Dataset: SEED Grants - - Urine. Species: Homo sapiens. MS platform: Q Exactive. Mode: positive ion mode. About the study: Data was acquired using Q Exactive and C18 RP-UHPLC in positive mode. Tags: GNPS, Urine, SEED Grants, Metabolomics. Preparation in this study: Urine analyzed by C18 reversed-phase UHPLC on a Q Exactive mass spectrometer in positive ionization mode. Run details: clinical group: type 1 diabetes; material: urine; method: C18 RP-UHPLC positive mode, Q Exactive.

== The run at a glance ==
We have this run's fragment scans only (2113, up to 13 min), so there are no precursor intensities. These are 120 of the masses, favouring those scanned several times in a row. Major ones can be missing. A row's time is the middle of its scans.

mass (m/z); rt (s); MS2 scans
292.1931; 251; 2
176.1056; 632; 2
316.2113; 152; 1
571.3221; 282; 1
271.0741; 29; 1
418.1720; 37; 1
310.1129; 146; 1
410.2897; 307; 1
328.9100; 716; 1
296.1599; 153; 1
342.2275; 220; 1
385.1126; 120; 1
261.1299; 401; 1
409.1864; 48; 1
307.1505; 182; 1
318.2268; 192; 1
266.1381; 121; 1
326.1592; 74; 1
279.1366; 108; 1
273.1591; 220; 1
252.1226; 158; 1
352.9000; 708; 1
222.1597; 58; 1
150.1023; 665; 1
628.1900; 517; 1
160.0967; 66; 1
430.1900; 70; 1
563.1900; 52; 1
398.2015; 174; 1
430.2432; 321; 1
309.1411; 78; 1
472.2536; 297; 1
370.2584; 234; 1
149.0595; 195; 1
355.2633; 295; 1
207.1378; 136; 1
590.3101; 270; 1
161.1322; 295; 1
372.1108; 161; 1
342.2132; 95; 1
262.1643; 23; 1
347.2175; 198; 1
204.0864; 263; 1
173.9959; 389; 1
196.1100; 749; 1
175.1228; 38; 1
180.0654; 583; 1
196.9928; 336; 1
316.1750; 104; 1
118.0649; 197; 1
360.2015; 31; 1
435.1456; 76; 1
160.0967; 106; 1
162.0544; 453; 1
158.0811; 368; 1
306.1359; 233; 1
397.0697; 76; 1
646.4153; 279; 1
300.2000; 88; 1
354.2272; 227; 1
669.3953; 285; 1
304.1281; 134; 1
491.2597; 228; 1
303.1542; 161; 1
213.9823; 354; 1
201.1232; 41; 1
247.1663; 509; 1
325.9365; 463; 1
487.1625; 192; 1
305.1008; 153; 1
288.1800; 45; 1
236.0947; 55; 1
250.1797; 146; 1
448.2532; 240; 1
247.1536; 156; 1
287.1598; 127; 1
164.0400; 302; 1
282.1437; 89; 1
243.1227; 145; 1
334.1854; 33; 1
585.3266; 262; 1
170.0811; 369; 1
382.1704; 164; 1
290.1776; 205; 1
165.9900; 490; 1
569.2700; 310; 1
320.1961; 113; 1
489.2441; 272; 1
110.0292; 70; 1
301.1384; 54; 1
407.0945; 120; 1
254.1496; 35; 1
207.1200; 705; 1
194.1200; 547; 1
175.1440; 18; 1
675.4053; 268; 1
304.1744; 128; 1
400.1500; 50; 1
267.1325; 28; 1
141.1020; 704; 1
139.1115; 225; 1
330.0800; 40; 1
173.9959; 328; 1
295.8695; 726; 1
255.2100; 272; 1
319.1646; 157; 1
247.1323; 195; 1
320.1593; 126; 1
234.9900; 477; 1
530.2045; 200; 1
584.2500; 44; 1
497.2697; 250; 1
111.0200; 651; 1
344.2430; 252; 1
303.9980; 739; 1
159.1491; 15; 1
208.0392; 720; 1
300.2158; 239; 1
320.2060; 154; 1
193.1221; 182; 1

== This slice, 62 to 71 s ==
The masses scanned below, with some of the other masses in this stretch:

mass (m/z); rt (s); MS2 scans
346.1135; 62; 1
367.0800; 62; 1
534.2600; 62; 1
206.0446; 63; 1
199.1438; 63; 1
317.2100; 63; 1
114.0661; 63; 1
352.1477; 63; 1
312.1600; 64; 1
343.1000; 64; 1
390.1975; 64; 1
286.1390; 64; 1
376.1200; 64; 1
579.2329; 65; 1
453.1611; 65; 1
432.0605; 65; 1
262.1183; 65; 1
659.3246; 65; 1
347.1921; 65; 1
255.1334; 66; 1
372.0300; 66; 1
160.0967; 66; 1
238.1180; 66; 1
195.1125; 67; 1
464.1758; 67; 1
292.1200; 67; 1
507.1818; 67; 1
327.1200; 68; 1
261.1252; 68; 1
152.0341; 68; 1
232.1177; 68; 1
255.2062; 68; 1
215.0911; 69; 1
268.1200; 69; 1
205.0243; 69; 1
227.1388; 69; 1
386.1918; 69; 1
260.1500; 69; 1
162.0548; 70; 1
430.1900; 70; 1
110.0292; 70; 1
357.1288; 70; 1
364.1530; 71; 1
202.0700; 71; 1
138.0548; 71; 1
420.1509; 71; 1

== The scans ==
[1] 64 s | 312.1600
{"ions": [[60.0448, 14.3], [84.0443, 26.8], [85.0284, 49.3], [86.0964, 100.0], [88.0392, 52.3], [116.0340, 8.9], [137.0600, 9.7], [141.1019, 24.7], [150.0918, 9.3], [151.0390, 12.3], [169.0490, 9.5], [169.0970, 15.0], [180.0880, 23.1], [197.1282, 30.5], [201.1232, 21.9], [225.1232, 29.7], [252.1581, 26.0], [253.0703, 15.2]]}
Tentative formulas, best first: C19H22NO3+ 0.12. Low-mass fragments fit 150.0918 C9H12NO+, 141.1019 C7H13N2O+, 137.0600 C8H9O2+, 116.0340 C4H6NO3+, 88.0392 C3H6NO2+, 86.0964 C5H12N+, 85.0284 C4H5O2+, 84.0443 C4H6NO+, 60.0448 C2H6NO+.

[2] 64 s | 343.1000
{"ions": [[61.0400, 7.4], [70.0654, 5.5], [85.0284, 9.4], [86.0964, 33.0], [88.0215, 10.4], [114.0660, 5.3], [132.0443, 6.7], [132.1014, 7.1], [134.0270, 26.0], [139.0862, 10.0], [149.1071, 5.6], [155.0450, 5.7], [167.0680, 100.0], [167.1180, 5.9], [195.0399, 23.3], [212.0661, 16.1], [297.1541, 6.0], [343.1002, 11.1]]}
Precursor loses C6H8O6 to 167.0680. Low-mass fragments fit 155.0450 C6H7N2O3+, 149.1071 C9H13N2+, 139.0862 C7H11N2O+, 114.0660 C4H8N3O+, 86.0964 C5H12N+, 85.0284 C4H5O2+, 70.0654 C4H8N+.

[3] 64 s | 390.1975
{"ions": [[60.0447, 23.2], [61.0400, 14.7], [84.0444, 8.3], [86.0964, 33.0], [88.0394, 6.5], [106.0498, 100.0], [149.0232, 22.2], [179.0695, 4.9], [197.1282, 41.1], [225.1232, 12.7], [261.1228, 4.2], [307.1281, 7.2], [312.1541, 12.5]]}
Low-mass fragments fit 106.0498 C3H8NO3+, 88.0394 C3H6NO2+, 86.0964 C5H12N+, 84.0444 C4H6NO+, 60.0447 C2H6NO+.

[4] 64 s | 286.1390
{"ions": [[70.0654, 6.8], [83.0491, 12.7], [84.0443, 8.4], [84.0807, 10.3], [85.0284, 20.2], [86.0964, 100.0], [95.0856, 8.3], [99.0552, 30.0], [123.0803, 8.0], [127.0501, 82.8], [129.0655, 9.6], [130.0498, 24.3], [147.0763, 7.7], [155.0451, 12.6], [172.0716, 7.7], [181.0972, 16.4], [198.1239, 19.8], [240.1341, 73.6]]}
Composition C12H20N3O5+; not identified further. Likely class: Carboxylic acids and derivatives.
Assigned peaks: 70.0654: C4H8N+; 83.0491: C5H7O+; 84.0443: C4H6NO+; 84.0807: C5H10N+; 85.0284: C4H5O2+; 86.0964: C5H12N+; 95.0856: C7H11+; 99.0552: C4H7N2O+; 123.0803: C8H11O+; 127.0501: C5H7N2O2+; 129.0655: C5H9N2O2+; 130.0498: C5H8NO3+; 147.0763: C5H11N2O3+; 155.0451: C6H7N2O3+; 172.0716: C6H10N3O3+; 181.0972: C9H13N2O2+; 198.1239: C9H16N3O2+ loss of C3H4O3; 240.1341: C11H18N3O3+ loss of CH2O2

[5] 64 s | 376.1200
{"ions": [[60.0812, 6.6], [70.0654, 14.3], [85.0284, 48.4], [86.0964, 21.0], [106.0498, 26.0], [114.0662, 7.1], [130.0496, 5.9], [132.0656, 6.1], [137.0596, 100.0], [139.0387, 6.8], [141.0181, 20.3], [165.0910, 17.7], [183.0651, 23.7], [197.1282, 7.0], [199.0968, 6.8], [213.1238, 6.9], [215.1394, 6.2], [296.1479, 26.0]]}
Low-mass fragments fit 139.0387 C7H7O3+, 132.0656 C5H10NO3+, 130.0496 C5H8NO3+, 114.0662 C4H8N3O+, 106.0498 C3H8NO3+, 86.0964 C5H12N+, 85.0284 C4H5O2+, 70.0654 C4H8N+, 60.0812 C3H10N+.

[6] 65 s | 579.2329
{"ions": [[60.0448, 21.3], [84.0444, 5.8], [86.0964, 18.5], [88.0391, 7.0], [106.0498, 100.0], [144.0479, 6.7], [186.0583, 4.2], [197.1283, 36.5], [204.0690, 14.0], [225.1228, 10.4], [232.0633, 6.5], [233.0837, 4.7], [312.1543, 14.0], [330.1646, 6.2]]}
Low-mass fragments fit 106.0498 C3H8NO3+, 88.0391 C3H6NO2+, 86.0964 C5H12N+, 84.0444 C4H6NO+, 60.0448 C2H6NO+.

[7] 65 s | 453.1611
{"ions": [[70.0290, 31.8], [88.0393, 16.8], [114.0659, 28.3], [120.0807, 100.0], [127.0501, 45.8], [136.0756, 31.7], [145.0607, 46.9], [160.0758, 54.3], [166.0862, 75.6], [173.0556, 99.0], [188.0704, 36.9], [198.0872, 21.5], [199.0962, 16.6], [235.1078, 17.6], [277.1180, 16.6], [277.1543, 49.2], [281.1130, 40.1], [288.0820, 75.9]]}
Likely formula C19H24N4O9 ([M+H]+, ion C19H25N4O9+).
Assigned peaks: 70.0290: C3H4NO+; 88.0393: C3H6NO2+; 114.0659: C4H8N3O+; 120.0807: C8H10N+; 127.0501: C5H7N2O2+; 136.0756: C8H10NO+; 145.0607: C5H9N2O3+; 160.0758: C10H10NO+; 166.0862: C9H12NO2+; 173.0556: C6H9N2O4+; 188.0704: C11H10NO2+; 198.0872: C8H12N3O3+; 199.0962: C10H15O4+; 235.1078: C12H15N2O3+; 277.1180: C14H17N2O4+; 277.1543: C15H21N2O3+; 281.1130: C13H17N2O5+; 288.0820: C10H14N3O7+
Ranked candidates for C19H24N4O9 [M+H]+: NCC(=O)NC(CC(=O)O)C(=O)NC(CC(=O)O)C(=O)NC(Cc1ccccc1)C(=O)O (in silico) 0.07; NC(CC(=O)O)C(=O)NCC(=O)NC(CC(=O)O)C(=O)NC(Cc1ccccc1)C(=O)O (in silico) 0.04; not listed 0.89

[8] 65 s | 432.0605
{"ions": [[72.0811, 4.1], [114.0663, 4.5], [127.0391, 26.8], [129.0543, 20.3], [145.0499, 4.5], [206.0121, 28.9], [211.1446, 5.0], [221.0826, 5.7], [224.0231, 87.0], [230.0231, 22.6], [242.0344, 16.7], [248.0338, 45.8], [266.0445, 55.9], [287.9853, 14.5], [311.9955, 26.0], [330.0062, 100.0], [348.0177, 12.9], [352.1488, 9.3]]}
Low-mass fragments fit 129.0543 C6H9O3+, 127.0391 C6H7O3+.

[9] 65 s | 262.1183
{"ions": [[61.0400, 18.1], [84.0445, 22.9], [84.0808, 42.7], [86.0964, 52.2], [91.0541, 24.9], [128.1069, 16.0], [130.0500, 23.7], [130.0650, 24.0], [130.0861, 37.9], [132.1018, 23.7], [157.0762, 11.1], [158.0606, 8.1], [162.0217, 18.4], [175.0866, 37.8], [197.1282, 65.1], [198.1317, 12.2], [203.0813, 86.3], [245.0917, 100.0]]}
Composition C13H16N3O3+; not identified further.
Assigned peaks: 84.0445: C4H6NO+; 84.0808: C5H10N+; 86.0964: C5H12N+; 91.0541: C7H7+; 130.0500: C5H8NO3+; 130.0650: C9H8N+; 130.0861: C6H12NO2+; 157.0762: C10H9N2+; 158.0606: C10H8NO+; 175.0866: C10H11N2O+ loss of C3H5NO2; 203.0813: C11H11N2O2+ loss of C2H5NO; 245.0917: C13H13N2O3+ loss of NH3

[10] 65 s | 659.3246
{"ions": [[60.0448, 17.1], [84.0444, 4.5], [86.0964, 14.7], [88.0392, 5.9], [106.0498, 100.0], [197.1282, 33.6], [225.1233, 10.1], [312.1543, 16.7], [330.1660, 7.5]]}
Ion formula probably C28H47N6O12+.
Assigned peaks: 60.0448: C2H6NO+; 84.0444: C4H6NO+; 86.0964: C5H12N+; 88.0392: C3H6NO2+; 106.0498: C3H8NO3+; 197.1282: C10H17N2O2+; 225.1233: C11H17N2O3+; 312.1543: C14H22N3O5+; 330.1660: C14H24N3O6+
Ranked candidates for C14H23N3O6 [2M+H]+: CC(C)CC(NC(=O)C1CCC(=O)N1)C(=O)NC(CO)C(=O)O (in silico) 0.20; not listed 0.80

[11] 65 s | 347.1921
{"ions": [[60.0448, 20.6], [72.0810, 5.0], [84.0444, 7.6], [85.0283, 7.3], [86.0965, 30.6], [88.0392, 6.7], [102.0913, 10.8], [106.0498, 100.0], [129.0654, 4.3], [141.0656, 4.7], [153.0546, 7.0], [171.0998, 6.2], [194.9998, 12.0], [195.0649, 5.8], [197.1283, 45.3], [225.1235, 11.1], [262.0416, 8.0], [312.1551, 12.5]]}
Likely formula C14H23N3O6 ([M+NH4]+, ion C14H27N4O6+).
Assigned peaks: 60.0448: C2H6NO+; 72.0810: C4H10N+; 84.0444: C4H6NO+; 85.0283: C4H5O2+; 86.0965: C5H12N+; 88.0392: C3H6NO2+; 102.0913: C5H12NO+; 106.0498: C3H8NO3+; 129.0654: C5H9N2O2+; 141.0656: C6H9N2O2+; 153.0546: C8H9O3+; 197.1283: C10H17N2O2+; 225.1235: C11H17N2O3+; 312.1551: C14H22N3O5+ loss of H2O + NH3
Ranked candidates: Gln-Ile-Ser, CCC(C)C(NC(=O)C(N)CCC(N)=O)C(=O)NC(CO)C(=O)O as [M+H]+ 0.05; Gln-Leu-Ser, CC(C)CC(NC(=O)C(N)CCC(N)=O)C(=O)NC(CO)C(=O)O as [M+H]+ 0.05; CC(C)CC(NC(=O)C1CCC(=O)N1)C(=O)NC(CO)C(=O)O as [M+NH4]+ (in silico) 0.04; not listed 0.86

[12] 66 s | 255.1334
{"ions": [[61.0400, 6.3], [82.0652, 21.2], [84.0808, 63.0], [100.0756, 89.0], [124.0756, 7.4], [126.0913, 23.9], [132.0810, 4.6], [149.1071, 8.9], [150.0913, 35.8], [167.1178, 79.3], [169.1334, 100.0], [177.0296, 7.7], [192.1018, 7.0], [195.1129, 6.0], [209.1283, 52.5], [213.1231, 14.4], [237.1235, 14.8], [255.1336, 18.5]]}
Likely formula C12H18N2O4 ([M+H]+, ion C12H19N2O4+). Likely class: Carboxylic acids and derivatives.
Assigned peaks: 82.0652: C5H8N+; 84.0808: C5H10N+; 100.0756: C5H10NO+; 124.0756: C7H10NO+; 126.0913: C7H12NO+; 132.0810: C9H10N+; 149.1071: C9H13N2+; 150.0913: C9H12NO+; 167.1178: C9H15N2O+ loss of C3H4O3; 169.1334: C9H17N2O+ loss of C3H2O3; 192.1018: C11H14NO2+ loss of CH5NO2; 195.1129: C10H15N2O2+ loss of C2H4O2; 209.1283: C11H17N2O2+ loss of CH2O2; 213.1231: C10H17N2O3+ loss of C2H2O; 237.1235: C12H17N2O3+ loss of H2O; 255.1336: C12H19N2O4+ (precursor)
Ranked candidates for C12H18N2O4 [M+H]+: CC#CC(=O)NCCCCC(NC(C)=O)C(=O)O (in silico) 0.10; 2-acetamido-6-(5-oxo-2H-pyrrol-1-yl)hexanoic acid, CC(=O)NC(CCCCN1CC=CC1=O)C(=O)O 0.07; not listed 0.83

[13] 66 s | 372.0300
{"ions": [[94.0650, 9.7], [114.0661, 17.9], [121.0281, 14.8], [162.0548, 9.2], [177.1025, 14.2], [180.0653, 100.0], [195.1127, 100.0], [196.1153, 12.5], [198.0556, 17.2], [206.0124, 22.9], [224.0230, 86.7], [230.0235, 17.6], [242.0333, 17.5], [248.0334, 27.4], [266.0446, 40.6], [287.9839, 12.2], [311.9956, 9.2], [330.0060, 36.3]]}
Low-mass fragments fit 114.0661 C4H8N3O+, 94.0650 C6H8N+.

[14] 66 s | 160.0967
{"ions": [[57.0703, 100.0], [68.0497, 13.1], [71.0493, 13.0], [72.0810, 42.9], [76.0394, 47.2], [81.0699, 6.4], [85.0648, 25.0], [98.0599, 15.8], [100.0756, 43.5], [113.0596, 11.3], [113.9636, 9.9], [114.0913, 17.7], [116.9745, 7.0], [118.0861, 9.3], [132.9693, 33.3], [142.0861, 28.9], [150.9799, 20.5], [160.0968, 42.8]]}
Likely formula C7H13NO3 ([M+H]+, ion C7H14NO3+).
Assigned peaks: 57.0703: C4H9+; 68.0497: C4H6N+ loss of C3H8O3; 71.0493: C4H7O+ loss of C3H7NO2; 72.0810: C4H10N+ loss of C3H4O3; 76.0394: C2H6NO2+ loss of C5H8O; 81.0699: C6H9+ loss of CH5NO3; 85.0648: C5H9O+ loss of C2H5NO2; 98.0599: C5H8NO+ loss of C2H6O2; 100.0756: C5H10NO+ loss of C2H4O2; 113.0596: C6H9O2+ loss of CH5NO; 114.0913: C6H12NO+ loss of CH2O2; 118.0861: C5H12NO2+ loss of C2H2O; 142.0861: C7H12NO2+ loss of H2O; 160.0968: C7H14NO3+ (precursor)
Ranked candidates for C7H13NO3 [M+H]+: Gly-C5:0, CCCCC(=O)NCC(=O)O 0.08; Isovalerylglycine, CC(C)CC(=O)NCC(=O)O 0.04; 2-methylbutyrylglycine, CCC(C)C(=O)NCC(=O)O 0.03; not listed 0.85

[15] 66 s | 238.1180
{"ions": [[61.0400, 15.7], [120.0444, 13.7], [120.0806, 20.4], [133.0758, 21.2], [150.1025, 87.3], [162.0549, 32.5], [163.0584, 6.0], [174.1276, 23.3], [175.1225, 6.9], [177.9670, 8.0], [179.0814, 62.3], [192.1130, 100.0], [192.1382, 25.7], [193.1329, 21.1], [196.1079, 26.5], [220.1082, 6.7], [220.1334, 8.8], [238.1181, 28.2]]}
Likely formula C11H15N3O3 ([M+H]+, ion C11H16N3O3+).
Assigned peaks: 120.0444: C7H6NO+; 120.0806: C8H10N+; 133.0758: C8H9N2+; 150.1025: C8H12N3+ loss of C3H4O3; 162.0549: C9H8NO2+ loss of C2H8N2O; 179.0814: C9H11N2O2+ loss of C2H5NO; 192.1130: C10H14N3O+ loss of CH2O2; 196.1079: C9H14N3O2+ loss of C2H2O; 220.1082: C11H14N3O2+ loss of H2O; 238.1181: C11H16N3O3+ (precursor)

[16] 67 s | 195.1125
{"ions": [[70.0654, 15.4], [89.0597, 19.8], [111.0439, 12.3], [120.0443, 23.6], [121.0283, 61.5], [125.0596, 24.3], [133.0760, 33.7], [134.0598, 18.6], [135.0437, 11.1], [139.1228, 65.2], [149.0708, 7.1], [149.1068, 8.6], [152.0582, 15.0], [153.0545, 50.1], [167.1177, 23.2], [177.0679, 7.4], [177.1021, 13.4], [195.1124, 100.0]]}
Likely formula C10H14N2O2 ([M+H]+, ion C10H15N2O2+).
Assigned peaks: 70.0654: C4H8N+; 111.0439: C6H7O2+ loss of C4H8N2; 120.0443: C7H6NO+ loss of C3H9NO; 121.0283: C7H5O2+ loss of C3H10N2; 125.0596: C7H9O2+ loss of C3H6N2; 133.0760: C8H9N2+ loss of C2H6O2; 134.0598: C8H8NO+ loss of C2H7NO; 135.0437: C8H7O2+ loss of C2H8N2; 139.1228: C8H15N2+ loss of C2O2; 149.0708: C8H9N2O+ loss of C2H6O; 149.1068: C9H13N2+ loss of CH2O2; 152.0582: C7H8N2O2+•; 167.1177: C9H15N2O+ loss of CO; 177.1021: C10H13N2O+ loss of H2O; 195.1124: C10H15N2O2+ (precursor)

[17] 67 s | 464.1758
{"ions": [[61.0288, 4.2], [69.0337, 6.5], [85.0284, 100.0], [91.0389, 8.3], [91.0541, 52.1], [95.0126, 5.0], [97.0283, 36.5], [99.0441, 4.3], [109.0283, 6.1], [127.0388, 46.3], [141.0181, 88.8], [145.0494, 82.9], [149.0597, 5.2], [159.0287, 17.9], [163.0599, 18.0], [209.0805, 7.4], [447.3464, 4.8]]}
Likely formula C19H26O12 ([M+NH4]+, ion C19H30NO12+). Likely class: Organooxygen compounds.
Assigned peaks: 61.0288: C2H5O2+; 69.0337: C4H5O+; 85.0284: C4H5O2+; 91.0389: C3H7O3+; 91.0541: C7H7+; 95.0126: C5H3O2+; 97.0283: C5H5O2+; 99.0441: C5H7O2+; 109.0283: C6H5O2+; 127.0388: C6H7O3+; 141.0181: C6H5O4+; 145.0494: C6H9O4+; 149.0597: C9H9O2+; 159.0287: C6H7O5+; 163.0599: C6H11O5+; 209.0805: C11H13O4+

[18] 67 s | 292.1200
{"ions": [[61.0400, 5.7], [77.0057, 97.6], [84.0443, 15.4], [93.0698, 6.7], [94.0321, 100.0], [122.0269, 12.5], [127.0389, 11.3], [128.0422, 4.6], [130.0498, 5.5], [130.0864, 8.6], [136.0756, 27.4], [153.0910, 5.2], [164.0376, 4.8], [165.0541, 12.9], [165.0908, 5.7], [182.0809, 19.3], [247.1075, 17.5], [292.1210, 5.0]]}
Tentative formulas, best first: C12H22NO5S+ 0.32. Low-mass fragments fit 136.0756 C8H10NO+, 130.0864 C6H12NO2+, 130.0498 C5H8NO3+, 127.0389 C6H7O3+, 93.0698 C7H9+, 84.0443 C4H6NO+.

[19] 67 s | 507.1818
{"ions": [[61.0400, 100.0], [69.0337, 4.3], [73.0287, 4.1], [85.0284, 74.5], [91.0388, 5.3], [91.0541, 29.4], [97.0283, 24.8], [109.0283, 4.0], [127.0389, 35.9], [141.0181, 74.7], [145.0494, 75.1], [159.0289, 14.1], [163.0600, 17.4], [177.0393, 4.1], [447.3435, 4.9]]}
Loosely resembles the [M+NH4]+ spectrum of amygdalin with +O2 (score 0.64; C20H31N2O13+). Tentative formulas, best first: C20H31N2O13+ 0.88. Assuming C20H31N2O13+: assigned product ions: 177.0393 C6H9O6+, 163.0600 C6H11O5+, 159.0289 C6H7O5+, 145.0494 C6H9O4+, 141.0181 C6H5O4+, 127.0389 C6H7O3+, 109.0283 C6H5O2+, 97.0283 C5H5O2+, 91.0541 C7H7+, 91.0388 C3H7O3+, 85.0284 C4H5O2+, 73.0287 C3H5O2+, 69.0337 C4H5O+.

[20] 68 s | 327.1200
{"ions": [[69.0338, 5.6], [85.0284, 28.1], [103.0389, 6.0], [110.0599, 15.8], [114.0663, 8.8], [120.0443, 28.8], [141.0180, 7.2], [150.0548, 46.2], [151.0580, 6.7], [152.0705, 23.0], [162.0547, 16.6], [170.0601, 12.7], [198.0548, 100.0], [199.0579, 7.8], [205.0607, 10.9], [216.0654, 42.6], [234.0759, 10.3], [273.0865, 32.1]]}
Likely formula C14H18N2O7 ([M+H]+, ion C14H19N2O7+).
Assigned peaks: 69.0338: C4H5O+; 85.0284: C4H5O2+; 103.0389: C4H7O3+; 110.0599: C6H8NO+; 120.0443: C7H6NO+; 141.0180: C6H5O4+; 150.0548: C8H8NO2+; 152.0705: C8H10NO2+; 162.0547: C9H8NO2+; 170.0601: C11H8NO+; 198.0548: C12H8NO2+; 205.0607: C10H9N2O3+; 216.0654: C12H10NO3+; 234.0759: C12H12NO4+ loss of C2H7NO3; 273.0865: C14H13N2O4+ loss of 3 H2O

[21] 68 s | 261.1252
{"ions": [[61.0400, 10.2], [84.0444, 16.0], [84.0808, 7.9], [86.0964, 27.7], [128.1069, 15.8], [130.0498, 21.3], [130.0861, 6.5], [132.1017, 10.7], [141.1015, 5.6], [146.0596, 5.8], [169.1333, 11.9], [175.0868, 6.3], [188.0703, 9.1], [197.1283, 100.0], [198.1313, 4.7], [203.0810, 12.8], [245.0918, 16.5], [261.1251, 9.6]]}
Likely formula C11H20N2O3S ([M+H]+, ion C11H21N2O3S+).
Assigned peaks: 84.0444: C4H6NO+; 84.0808: C5H10N+; 86.0964: C5H12N+; 128.1069: C7H14NO+; 130.0498: C5H8NO3+; 130.0861: C6H12NO2+; 132.1017: C6H14NO2+; 141.1015: C7H13N2O+; 146.0596: C9H8NO+; 169.1333: C9H17N2O+ loss of C2H4O2S; 175.0868: C10H11N2O+; 197.1283: C10H17N2O2+ loss of CH4OS; 261.1251: C11H21N2O3S+ (precursor)

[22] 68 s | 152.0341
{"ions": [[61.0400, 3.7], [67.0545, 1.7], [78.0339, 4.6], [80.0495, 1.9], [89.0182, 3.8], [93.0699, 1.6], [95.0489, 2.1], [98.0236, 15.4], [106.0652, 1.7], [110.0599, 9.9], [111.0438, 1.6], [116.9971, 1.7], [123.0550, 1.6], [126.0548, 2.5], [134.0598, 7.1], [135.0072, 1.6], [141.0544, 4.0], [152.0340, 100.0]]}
Ion formula probably C7H6NO3+. The call may need more than this one scan.

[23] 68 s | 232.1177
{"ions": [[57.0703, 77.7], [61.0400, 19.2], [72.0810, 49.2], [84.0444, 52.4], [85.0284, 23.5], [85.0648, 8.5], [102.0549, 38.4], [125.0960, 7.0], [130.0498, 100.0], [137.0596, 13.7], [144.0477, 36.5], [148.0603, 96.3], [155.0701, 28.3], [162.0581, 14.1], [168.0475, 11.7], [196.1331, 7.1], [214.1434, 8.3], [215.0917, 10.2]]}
Likely formula C10H17NO5 ([M+H]+, ion C10H18NO5+). Likely class: Carboxylic acids and derivatives.
Assigned peaks: 57.0703: C4H9+; 72.0810: C4H10N+; 84.0444: C4H6NO+; 85.0284: C4H5O2+; 85.0648: C5H9O+; 102.0549: C4H8NO2+; 125.0960: C8H13O+; 130.0498: C5H8NO3+; 137.0596: C8H9O2+; 148.0603: C5H10NO4+ loss of C5H8O; 155.0701: C8H11O3+ loss of C2H7NO2; 215.0917: C10H15O5+ loss of NH3
Ranked candidates for C10H17NO5 [M+H]+: CC(C)CC(=O)NC(CCC(=O)O)C(=O)O 0.18; 2-(2-methylbutanoylamino)pentanedioic acid, CCC(C)C(=O)NC(CCC(=O)O)C(=O)O 0.10; not listed 0.72

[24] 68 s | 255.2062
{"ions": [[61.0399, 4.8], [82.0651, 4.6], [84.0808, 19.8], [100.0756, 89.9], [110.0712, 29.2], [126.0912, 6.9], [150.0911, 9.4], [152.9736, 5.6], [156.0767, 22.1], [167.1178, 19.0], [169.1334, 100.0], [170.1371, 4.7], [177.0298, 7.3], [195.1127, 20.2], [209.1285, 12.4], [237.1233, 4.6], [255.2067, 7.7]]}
Ion formula probably C14H27N2O2+.
Assigned peaks: 82.0651: C5H8N+; 84.0808: C5H10N+; 100.0756: C5H10NO+; 126.0912: C7H12NO+; 167.1178: C9H15N2O+ loss of C5H12O; 169.1334: C9H17N2O+ loss of C5H10O; 255.2067: C14H27N2O2+ (precursor)

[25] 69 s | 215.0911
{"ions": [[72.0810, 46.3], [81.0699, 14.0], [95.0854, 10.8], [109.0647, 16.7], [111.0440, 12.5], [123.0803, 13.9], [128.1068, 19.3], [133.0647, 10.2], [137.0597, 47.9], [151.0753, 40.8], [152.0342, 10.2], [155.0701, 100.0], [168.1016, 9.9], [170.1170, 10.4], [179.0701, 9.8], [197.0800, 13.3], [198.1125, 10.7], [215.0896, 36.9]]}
Elutes with scan 23, and together they fit one molecule, C10H17NO5, as [M+H]+ there and [M+H-NH3]+ here. That would make the ion C10H15O5+.
Assigned peaks: 81.0699: C6H9+; 95.0854: C7H11+; 109.0647: C7H9O+; 111.0440: C6H7O2+; 123.0803: C8H11O+ loss of C2H4O4; 133.0647: C9H9O+; 137.0597: C8H9O2+ loss of C2H6O3; 151.0753: C9H11O2+ loss of CH2O2 + H2O; 155.0701: C8H11O3+ loss of C2H4O2; 179.0701: C10H11O3+ loss of 2 H2O; 197.0800: C10H13O4+ loss of H2O; 215.0896: C10H15O5+ (precursor)

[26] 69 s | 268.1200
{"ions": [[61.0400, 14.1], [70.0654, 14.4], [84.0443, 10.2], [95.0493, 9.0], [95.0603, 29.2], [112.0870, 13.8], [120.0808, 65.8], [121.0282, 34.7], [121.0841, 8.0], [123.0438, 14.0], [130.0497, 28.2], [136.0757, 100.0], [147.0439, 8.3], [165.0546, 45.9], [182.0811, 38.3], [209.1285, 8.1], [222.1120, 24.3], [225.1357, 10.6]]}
Low-mass fragments fit 136.0757 C8H10NO+, 120.0808 C8H10N+, 112.0870 C5H10N3+, 95.0603 C5H7N2+, 95.0493 C6H7O+, 84.0443 C4H6NO+, 70.0654 C4H8N+.

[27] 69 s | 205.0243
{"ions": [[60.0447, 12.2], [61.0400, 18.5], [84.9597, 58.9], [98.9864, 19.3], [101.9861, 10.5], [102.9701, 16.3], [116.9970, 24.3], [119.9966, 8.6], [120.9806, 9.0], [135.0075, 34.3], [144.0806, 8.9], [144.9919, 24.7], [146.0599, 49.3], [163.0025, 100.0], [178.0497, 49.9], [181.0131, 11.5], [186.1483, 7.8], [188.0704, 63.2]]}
Reads as calcium adduct ion (CaC3H9N4O4+).

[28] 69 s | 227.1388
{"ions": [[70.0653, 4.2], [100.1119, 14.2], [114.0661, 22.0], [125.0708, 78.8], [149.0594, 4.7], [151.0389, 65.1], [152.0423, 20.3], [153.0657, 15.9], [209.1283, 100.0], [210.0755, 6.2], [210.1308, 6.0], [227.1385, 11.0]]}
Likely formula C11H18N2O3 ([M+H]+, ion C11H19N2O3+).
Assigned peaks: 70.0653: C4H8N+; 100.1119: C6H14N+; 125.0708: C6H9N2O+; 149.0594: C9H9O2+; 153.0657: C7H9N2O2+ loss of C4H10O; 209.1283: C11H17N2O2+ loss of H2O; 227.1385: C11H19N2O3+ (precursor)
Ranked candidates for C11H18N2O3 [M+H]+: cyclo(2-Hydroxy-Pro-Leu), CC(C)CC1NC(=O)C2(O)CCCN2C1=O 0.08; Cyclo-(L-Pro-4-OH-Leu), CC(C)(O)CC1NC(=O)C2CCCN2C1=O 0.06; not listed 0.86

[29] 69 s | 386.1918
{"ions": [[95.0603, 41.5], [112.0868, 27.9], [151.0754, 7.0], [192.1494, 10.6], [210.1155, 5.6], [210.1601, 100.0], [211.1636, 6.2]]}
Likely formula C17H27N3O7 ([M+H]+, ion C17H28N3O7+). Likely class: Organooxygen compounds.
Assigned peaks: 95.0603: C5H7N2+; 112.0868: C5H10N3+; 151.0754: C9H11O2+; 192.1494: C11H18N3+; 210.1601: C11H20N3O+
Ranked candidates for C17H27N3O7 [M+H]+: CCCCCC(=O)NCCc1cncn1C1OC(C(=O)O)C(O)C(O)C1O (in silico) 0.21; not listed 0.79

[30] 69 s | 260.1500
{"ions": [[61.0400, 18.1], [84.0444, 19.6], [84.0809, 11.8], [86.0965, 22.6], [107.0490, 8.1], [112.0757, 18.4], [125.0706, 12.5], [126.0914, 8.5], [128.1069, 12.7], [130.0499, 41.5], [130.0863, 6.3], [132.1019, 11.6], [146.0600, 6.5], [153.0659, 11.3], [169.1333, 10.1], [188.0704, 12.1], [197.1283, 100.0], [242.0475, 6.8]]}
Ion formula probably C12H22NO5+. A better scan would help confirm this. Much of the strong signal is not assigned to this ion.

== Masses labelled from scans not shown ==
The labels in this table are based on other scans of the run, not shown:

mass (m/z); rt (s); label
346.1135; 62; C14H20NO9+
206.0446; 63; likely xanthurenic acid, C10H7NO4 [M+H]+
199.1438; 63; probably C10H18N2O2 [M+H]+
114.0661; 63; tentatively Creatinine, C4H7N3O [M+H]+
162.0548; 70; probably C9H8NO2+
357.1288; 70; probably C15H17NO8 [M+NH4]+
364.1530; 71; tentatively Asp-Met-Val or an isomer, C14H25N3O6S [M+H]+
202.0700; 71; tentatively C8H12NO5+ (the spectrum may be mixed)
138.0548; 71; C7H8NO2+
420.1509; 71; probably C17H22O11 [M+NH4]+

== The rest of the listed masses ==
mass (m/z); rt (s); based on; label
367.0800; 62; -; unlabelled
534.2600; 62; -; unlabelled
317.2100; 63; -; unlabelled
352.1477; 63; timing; probably [M+Na]+ of the molecule that gives 347.1921 (C14H23N3O6)
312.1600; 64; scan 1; unlabelled
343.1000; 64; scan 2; unlabelled
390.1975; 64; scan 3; unlabelled
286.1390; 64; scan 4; C12H20N3O5+
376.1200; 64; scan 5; unlabelled
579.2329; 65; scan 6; unlabelled
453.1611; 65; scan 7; probably C19H24N4O9 [M+H]+
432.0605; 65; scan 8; unlabelled
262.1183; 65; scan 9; C13H16N3O3+
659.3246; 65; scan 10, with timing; probably [2M+H]+ of the molecule that gives 347.1921 (C14H23N3O6)
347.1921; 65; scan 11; probably C14H23N3O6 [M+NH4]+
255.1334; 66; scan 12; probably C12H18N2O4 [M+H]+
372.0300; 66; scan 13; unlabelled
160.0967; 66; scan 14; probably C7H13NO3 [M+H]+
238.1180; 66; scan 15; probably C11H15N3O3 [M+H]+
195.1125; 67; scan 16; probably C10H14N2O2 [M+H]+
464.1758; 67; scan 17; probably C19H26O12 [M+NH4]+
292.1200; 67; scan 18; unlabelled
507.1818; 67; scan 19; unlabelled
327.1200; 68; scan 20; probably C14H18N2O7 [M+H]+
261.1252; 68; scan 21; probably C11H20N2O3S [M+H]+
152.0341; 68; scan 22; tentatively C7H6NO3+
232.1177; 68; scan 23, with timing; probably [M+NH4]+ of the molecule that gives 215.0911 (C10H14O5)
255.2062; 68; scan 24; tentatively C14H27N2O2+
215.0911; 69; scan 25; probably C10H14O5 [M+H]+
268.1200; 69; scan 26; unlabelled
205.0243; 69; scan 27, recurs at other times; probably a calcium adduct ion (perhaps background, or a peak's tail)
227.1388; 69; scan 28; probably C11H18N2O3 [M+H]+
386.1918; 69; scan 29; probably C17H27N3O7 [M+H]+
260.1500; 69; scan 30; tentatively C12H22NO5+ (the spectrum may be mixed)
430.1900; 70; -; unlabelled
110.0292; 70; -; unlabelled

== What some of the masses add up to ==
- At 65 s, 3 masses probably come from one molecule, C14H23N3O6: 347.1921 [M+NH4]+, 352.1477 [M+Na]+ and 659.3246 [2M+H]+.
- At 69 s, 2 masses probably come from one molecule, C10H14O5: 215.0911 [M+H]+ and 232.1177 [M+NH4]+.